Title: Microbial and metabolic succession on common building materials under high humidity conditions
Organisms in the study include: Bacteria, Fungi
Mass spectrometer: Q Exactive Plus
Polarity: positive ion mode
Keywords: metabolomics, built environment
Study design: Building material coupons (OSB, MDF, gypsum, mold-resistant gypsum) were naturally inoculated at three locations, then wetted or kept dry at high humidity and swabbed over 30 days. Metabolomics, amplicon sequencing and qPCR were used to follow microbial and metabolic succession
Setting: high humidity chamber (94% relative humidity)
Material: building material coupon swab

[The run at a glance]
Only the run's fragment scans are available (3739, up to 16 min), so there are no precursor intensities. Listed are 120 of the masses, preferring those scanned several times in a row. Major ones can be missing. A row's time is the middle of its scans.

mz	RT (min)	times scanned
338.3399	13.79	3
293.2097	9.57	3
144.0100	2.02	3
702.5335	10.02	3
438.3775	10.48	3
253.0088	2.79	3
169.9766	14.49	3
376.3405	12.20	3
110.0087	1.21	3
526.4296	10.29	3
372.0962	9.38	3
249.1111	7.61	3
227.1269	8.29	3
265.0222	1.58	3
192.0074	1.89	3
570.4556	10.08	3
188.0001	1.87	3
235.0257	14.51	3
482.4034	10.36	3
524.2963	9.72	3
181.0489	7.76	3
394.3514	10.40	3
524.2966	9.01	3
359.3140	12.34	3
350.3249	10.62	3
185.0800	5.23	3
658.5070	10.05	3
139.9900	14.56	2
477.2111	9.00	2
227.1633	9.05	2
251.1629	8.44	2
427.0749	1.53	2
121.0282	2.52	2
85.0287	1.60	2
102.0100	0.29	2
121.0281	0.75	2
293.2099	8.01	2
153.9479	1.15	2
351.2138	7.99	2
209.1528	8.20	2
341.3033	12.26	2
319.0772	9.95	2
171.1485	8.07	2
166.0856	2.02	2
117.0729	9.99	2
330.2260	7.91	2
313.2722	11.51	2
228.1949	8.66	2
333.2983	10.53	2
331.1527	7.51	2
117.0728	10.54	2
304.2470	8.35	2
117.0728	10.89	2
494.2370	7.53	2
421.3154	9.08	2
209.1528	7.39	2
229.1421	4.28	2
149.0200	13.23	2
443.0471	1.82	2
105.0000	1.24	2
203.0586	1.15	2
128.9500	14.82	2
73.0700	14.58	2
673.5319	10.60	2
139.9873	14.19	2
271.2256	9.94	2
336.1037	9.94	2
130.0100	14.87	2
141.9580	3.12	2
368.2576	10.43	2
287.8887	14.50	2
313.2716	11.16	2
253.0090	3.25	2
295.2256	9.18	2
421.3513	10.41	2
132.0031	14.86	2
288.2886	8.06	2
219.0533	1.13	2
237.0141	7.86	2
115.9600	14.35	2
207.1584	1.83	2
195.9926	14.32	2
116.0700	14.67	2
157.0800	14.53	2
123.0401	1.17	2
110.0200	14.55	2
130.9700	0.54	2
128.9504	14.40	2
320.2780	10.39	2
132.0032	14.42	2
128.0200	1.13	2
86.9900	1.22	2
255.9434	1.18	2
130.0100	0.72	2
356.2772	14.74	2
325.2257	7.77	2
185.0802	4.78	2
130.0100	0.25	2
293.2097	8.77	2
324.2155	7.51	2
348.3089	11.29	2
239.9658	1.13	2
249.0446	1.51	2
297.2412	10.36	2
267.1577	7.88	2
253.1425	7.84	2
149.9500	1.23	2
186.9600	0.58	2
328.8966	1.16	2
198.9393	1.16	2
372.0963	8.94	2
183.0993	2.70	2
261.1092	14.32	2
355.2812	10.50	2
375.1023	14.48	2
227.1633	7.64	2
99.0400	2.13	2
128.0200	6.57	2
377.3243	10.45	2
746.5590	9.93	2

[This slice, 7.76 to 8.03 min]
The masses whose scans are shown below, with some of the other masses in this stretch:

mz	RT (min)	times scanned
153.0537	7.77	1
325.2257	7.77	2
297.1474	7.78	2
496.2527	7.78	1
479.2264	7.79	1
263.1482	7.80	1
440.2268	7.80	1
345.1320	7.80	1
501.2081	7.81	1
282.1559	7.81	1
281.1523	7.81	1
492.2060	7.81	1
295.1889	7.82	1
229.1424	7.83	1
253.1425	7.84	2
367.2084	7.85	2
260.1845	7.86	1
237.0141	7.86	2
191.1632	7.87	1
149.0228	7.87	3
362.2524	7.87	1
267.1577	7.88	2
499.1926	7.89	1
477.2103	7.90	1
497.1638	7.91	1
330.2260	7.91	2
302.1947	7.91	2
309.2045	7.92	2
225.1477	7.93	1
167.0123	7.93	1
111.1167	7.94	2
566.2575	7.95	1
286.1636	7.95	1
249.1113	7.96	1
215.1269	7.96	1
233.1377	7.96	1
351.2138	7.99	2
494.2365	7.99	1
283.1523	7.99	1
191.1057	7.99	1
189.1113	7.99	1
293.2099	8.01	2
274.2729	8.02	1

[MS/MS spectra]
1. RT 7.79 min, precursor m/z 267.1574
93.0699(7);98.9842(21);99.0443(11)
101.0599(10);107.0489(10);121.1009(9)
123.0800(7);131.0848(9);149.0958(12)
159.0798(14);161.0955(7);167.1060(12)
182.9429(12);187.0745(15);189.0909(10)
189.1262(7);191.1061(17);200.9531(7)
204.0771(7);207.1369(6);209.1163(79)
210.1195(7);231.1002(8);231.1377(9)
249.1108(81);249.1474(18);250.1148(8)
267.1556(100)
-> Mass differences fit H2O to 249.1474, 2 H2O to 231.1377, C6H10O4 to 121.1009. Fragments with one fitting formula: 131.0848 C10H11+, 121.1009 C9H13+, 101.0599 C5H9O2+, 99.0443 C5H7O2+, 93.0699 C7H9+.

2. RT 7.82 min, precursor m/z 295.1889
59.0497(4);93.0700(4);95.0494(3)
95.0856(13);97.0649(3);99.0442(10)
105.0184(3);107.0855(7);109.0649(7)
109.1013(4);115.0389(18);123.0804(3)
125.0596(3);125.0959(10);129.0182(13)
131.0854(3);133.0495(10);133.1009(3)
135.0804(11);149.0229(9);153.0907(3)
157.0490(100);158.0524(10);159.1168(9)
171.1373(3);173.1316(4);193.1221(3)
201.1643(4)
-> Assigned ions: 157.0490 C7H9O4+, 135.0804 C9H11O+, 129.0182 C5H5O4+, 115.0389 C5H7O3+, 99.0442 C5H7O2+, 95.0856 C7H11+. Likely formula C17H26O4 ([M+H]+, ion C17H27O4+).

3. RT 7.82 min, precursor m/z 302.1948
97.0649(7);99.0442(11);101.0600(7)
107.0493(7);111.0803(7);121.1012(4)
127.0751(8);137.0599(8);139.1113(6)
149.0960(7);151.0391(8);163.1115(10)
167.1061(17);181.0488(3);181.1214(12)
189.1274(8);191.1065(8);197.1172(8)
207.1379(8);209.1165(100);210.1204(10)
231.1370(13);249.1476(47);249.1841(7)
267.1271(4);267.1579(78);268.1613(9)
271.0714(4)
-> Fragment formulas: 267.1579 C15H23O4+, 249.1476 C15H21O3+, 209.1165 C12H17O3+. Likely formula C15H24O5 ([M+NH4]+, ion C15H28NO5+).

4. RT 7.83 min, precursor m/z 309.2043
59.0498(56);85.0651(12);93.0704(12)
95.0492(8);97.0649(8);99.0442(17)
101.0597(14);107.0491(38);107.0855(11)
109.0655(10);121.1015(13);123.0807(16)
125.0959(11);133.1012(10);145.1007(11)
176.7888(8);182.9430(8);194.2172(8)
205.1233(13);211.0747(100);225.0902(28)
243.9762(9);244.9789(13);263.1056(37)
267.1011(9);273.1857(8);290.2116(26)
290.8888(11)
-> Ion formula probably C18H29O4+. A better scan would help confirm this.
Chance of each structure for C18H28O4 [M+H]+: CCCCC(CC(=O)C1OC12CC1CCC2C1)C(=O)OCC, p=8% | CCOC(=O)CCCCCCC1C(=O)CC2OC(C)=CCC21, p=3% | CCCCCC1=CCC2C(CC(=O)C2CCC(=O)OCC)O1, p=3% | none of these, p=86%

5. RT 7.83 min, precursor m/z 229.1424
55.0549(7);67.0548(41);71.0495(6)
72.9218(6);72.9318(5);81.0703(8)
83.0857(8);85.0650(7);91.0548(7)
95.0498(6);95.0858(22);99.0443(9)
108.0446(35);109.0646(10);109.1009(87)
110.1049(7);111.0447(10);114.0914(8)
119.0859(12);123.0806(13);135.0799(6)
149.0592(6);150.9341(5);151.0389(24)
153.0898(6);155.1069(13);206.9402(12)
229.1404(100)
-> Fragments with one fitting formula: 155.1069 C9H15O2+, 123.0806 C8H11O+, 109.1009 C8H13+, 95.0858 C7H11+, 67.0548 C5H7+.

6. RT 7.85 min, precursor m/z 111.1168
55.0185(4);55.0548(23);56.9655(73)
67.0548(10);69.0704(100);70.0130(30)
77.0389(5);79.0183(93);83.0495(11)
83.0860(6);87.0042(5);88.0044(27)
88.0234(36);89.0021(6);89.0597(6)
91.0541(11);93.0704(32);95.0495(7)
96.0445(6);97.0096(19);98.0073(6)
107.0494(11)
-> Mass differences fit C3H6 to 69.0704, C4H8 to 55.0548. Composition C8H15+; not identified further. A better scan would help confirm this. Much of the strong signal is not assigned to this ion.

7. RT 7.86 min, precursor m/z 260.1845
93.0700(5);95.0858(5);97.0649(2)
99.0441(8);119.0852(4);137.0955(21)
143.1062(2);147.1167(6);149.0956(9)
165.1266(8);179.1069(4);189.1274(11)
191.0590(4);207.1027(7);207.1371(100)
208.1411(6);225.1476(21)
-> Assigned ions: 225.1476 C13H21O3+, 207.1371 C13H19O2+, 189.1274 C13H17O+, 165.1266 C11H17O+, 149.0956 C10H13O+, 137.0955 C9H13O+. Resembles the [M+NH4]+ spectrum of a known compound (CC(C)(O)C1CC=C(CCO)C(O)C1, m/z 218.1751); the precursor differs by +C2H2O. (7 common, 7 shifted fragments) Formula C13H22O4, [M+NH4]+. The link is tentative.

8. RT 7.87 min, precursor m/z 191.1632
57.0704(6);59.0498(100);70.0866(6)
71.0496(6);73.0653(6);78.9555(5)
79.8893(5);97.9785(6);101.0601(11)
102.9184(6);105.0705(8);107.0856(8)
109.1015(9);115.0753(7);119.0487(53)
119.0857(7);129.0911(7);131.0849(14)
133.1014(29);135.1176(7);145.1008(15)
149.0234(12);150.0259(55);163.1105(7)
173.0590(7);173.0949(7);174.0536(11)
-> Peaks explained: 109.1015 C8H13+, 107.0856 C8H11+, 101.0601 C5H9O2+, 59.0498 C3H7O+. Ion formula probably C10H23O3+. Much of the strong signal is not assigned to this ion.

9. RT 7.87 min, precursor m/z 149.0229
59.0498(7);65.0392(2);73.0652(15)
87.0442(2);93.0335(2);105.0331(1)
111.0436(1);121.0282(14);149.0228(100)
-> Mass differences fit CO to 121.0282. Assigned ions: 121.0282 C7H5O2+, 105.0331 C7H5O+, 93.0335 C6H5O+, 65.0392 C5H5+. Composition C8H5O3+; not identified further.

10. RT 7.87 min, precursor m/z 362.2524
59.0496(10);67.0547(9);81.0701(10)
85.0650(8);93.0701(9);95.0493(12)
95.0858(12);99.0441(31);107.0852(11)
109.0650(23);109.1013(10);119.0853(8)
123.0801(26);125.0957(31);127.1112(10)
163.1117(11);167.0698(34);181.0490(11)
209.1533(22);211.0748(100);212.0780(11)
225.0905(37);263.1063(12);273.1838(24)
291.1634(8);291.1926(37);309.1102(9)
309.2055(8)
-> Likely formula C18H32O6 ([M+NH4]+, ion C18H36NO6+). A better scan would help confirm this.

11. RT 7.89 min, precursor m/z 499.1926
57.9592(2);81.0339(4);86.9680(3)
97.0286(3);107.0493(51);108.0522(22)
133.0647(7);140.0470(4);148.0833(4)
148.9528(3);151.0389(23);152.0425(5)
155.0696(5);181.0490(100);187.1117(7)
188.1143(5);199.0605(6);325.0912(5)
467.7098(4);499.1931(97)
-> Ion formula probably C25H32NaO9+.
Chance of each structure for C25H32O9 [M+Na]+: O=C(CCc1ccc(O)cc1)CC(CCc1ccc(O)cc1)OC1OC(CO)C(O)C(O)C1O, p=24% | none of these, p=76%

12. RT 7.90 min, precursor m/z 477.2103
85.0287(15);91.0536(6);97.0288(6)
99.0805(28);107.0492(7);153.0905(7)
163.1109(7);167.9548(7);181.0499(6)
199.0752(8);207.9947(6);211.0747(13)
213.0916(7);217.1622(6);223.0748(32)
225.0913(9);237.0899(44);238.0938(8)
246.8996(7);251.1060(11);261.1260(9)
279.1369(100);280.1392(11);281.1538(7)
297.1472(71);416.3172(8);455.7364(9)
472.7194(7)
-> Peaks explained: 297.1472 C19H21O3+, 279.1369 C19H19O2+. Likely formula C25H32O9 ([M+H]+, ion C25H33O9+).

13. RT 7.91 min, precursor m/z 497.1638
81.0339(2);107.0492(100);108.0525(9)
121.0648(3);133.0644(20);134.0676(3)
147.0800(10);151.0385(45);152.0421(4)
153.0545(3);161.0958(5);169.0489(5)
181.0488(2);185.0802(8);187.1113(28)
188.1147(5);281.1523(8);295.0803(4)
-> Fragment formulas: 187.1113 C13H15O+, 151.0385 C8H7O3+, 107.0492 C7H7O+. Likely formula C23H28O12 ([M+H]+, ion C23H29O12+). Class: Tannins.
Chance of each structure for C23H28O12 [M+H]+: COc1cc(C(=O)OCC2OC(Oc3cc(OC)c(OC)c(OC)c3)C(O)C(O)C2O)ccc1O, p=13% | none of these, p=87%

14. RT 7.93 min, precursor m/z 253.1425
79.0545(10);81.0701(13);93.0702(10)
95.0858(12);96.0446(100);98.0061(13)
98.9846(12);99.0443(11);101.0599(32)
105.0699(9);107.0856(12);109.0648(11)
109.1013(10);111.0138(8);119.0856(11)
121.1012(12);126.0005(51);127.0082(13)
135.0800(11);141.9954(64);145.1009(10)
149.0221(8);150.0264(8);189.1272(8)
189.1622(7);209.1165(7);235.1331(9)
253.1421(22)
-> Mass differences fit C5H8O4 to 121.1012, C6H10O4 to 107.0856. Fragment formulas: 121.1012 C9H13+, 101.0599 C5H9O2+, 81.0701 C6H9+. Ion formula probably C14H21O4+. Much of the strong signal is not assigned to this ion.

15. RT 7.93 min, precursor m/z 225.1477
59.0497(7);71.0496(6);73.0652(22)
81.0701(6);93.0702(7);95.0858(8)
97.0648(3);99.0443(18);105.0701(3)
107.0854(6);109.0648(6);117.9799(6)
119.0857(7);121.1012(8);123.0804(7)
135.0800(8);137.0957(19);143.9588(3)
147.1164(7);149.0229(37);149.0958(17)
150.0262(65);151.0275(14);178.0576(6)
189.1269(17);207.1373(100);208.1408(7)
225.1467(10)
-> Appears at about the same time as scan 7, and the two masses fit one molecule, C13H22O4, as [M+NH4]+ there and [M+H-H2O]+ here. So this ion is probably C13H21O3+.

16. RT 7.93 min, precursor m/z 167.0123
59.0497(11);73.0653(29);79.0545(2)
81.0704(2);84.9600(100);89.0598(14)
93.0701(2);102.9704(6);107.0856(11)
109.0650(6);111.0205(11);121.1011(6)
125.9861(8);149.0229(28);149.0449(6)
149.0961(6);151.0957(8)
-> Likely inorganic or metal-containing ion. A better scan would help confirm this.

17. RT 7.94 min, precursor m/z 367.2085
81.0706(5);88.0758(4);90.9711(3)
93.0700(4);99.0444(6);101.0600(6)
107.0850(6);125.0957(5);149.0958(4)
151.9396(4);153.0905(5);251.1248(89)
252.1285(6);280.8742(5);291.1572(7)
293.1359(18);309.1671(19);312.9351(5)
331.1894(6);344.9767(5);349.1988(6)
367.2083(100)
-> Comes out with scan 10, and the two masses fit one molecule, C18H32O6, as [M+NH4]+ there and [M+Na]+ here. The ion is then C18H32NaO6+.

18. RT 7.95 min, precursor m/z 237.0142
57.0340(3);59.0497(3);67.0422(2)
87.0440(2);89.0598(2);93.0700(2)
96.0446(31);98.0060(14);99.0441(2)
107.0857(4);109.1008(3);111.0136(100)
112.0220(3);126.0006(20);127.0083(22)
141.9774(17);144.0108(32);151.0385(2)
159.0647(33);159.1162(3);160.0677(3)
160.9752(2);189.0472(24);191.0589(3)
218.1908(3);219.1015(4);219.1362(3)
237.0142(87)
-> Peaks explained: 189.0472 C10H9N2S+, 141.9774 C5H4NS2+, 126.0006 C5H4NOS+, 96.0446 C5H6NO+. Ion formula probably C10H9N2OS2+. Class: Pyridines and derivatives.
Chance of each structure for C10H8N2OS2 [M+H]+: 1-oxido-2-(pyridin-2-yldisulfanyl)pyridin-1-ium, [O-][n+]1ccccc1SSc1ccccn1, p=16% | 2-pyridin-2-ylsulfinylsulfanylpyridine, [O-][S+](Sc1ccccn1)c1ccccn1, p=7% | none of these, p=77%

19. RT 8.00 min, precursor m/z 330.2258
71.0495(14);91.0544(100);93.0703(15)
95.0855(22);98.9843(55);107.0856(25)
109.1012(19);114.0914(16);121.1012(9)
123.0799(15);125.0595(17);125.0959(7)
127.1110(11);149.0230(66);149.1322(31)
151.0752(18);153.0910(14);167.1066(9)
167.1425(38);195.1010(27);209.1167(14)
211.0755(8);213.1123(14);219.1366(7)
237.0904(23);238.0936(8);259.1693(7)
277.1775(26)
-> Ion formula probably C17H32NO5+. The call may need more than this one scan.

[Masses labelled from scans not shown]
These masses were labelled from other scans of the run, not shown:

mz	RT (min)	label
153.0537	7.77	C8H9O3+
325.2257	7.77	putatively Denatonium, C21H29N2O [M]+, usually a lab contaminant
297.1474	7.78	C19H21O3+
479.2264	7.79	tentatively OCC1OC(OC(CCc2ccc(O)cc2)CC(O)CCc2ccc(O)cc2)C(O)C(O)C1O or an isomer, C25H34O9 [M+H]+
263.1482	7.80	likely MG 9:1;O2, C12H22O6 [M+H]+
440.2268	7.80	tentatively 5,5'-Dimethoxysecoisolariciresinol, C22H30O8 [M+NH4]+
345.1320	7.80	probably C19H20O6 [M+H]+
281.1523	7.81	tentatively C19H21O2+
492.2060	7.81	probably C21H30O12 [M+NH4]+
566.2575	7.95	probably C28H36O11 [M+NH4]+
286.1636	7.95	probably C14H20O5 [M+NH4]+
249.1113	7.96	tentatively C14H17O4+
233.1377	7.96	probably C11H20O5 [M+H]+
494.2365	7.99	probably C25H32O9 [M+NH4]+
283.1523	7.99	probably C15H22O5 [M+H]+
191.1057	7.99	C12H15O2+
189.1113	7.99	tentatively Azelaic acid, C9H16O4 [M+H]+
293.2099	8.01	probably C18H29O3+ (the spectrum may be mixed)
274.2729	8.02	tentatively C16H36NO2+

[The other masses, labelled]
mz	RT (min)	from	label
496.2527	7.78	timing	probably [M+NH4]+ of the molecule that gives 479.2264 (C25H34O9)
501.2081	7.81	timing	probably [M+Na]+ of the molecule that gives 479.2264 (C25H34O9)
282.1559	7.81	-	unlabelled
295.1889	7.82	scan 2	probably C17H26O4 [M+H]+
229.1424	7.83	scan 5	unlabelled
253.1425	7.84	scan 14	tentatively C14H21O4+ (the spectrum may be mixed)
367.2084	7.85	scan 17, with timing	probably [M+Na]+ of the molecule that gives 362.2524 (C18H32O6)
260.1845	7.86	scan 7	probably C13H22O4 [M+NH4]+
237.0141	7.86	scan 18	tentatively C10H9N2OS2+
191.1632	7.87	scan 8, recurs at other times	tentatively C10H23O3+ (the spectrum may be mixed) (perhaps background, or a peak's tail)
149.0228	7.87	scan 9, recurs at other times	probably C8H5O3+ (perhaps background, or a peak's tail)
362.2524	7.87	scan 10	probably C18H32O6 [M+NH4]+
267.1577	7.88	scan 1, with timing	probably [M+H-H2O]+ of the molecule that gives 302.1947 (C15H24O5)
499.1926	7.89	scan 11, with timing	probably [M+Na]+ of the molecule that gives 477.2103 (C25H32O9)
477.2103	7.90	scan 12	probably C25H32O9 [M+H]+
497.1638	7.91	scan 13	probably C23H28O12 [M+H]+
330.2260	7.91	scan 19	tentatively C17H32NO5+
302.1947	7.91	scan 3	probably C15H24O5 [M+NH4]+
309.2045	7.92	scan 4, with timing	probably [M+H-2H2O]+ of the molecule that gives 362.2524 (C18H32O6)
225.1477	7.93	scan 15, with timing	probably [M+H-H2O]+ of the molecule that gives 260.1845 (C13H22O4)
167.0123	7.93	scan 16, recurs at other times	probably an inorganic or metal-containing ion (perhaps background, or a peak's tail)
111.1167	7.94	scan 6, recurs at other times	probably C8H15+ (the spectrum may be mixed) (perhaps background, or a peak's tail)
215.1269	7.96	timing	probably [M+H-H2O]+ of the molecule that gives 233.1377 (C11H20O5)
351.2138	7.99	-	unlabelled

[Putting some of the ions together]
- At 7.79 min, 3 masses probably come from one molecule, tentatively OCC1OC(OC(CCc2ccc(O)cc2)CC(O)CCc2ccc(O)cc2)C(O)C(O)C1O or an isomer (C25H34O9): 479.2264 [M+H]+, 501.2081 [M+Na]+ and 496.2527 [M+NH4]+.
- At 7.86 min, 2 masses probably come from one molecule, C13H22O4: 260.1845 [M+NH4]+ and 225.1477 [M+H-H2O]+.
- At 7.87 min, 3 masses probably come from one molecule, C18H32O6: 362.2524 [M+NH4]+, 367.2084 [M+Na]+ and 309.2045 [M+H-2H2O]+.
- At 7.90 min, 2 masses probably come from one molecule, C25H32O9: 477.2103 [M+H]+ and 499.1926 [M+Na]+.
- At 7.91 min, 2 masses probably come from one molecule, C15H24O5: 302.1947 [M+NH4]+ and 267.1577 [M+H-H2O]+.
- At 7.96 min, 2 masses probably come from one molecule, C11H20O5: 233.1377 [M+H]+ and 215.1269 [M+H-H2O]+.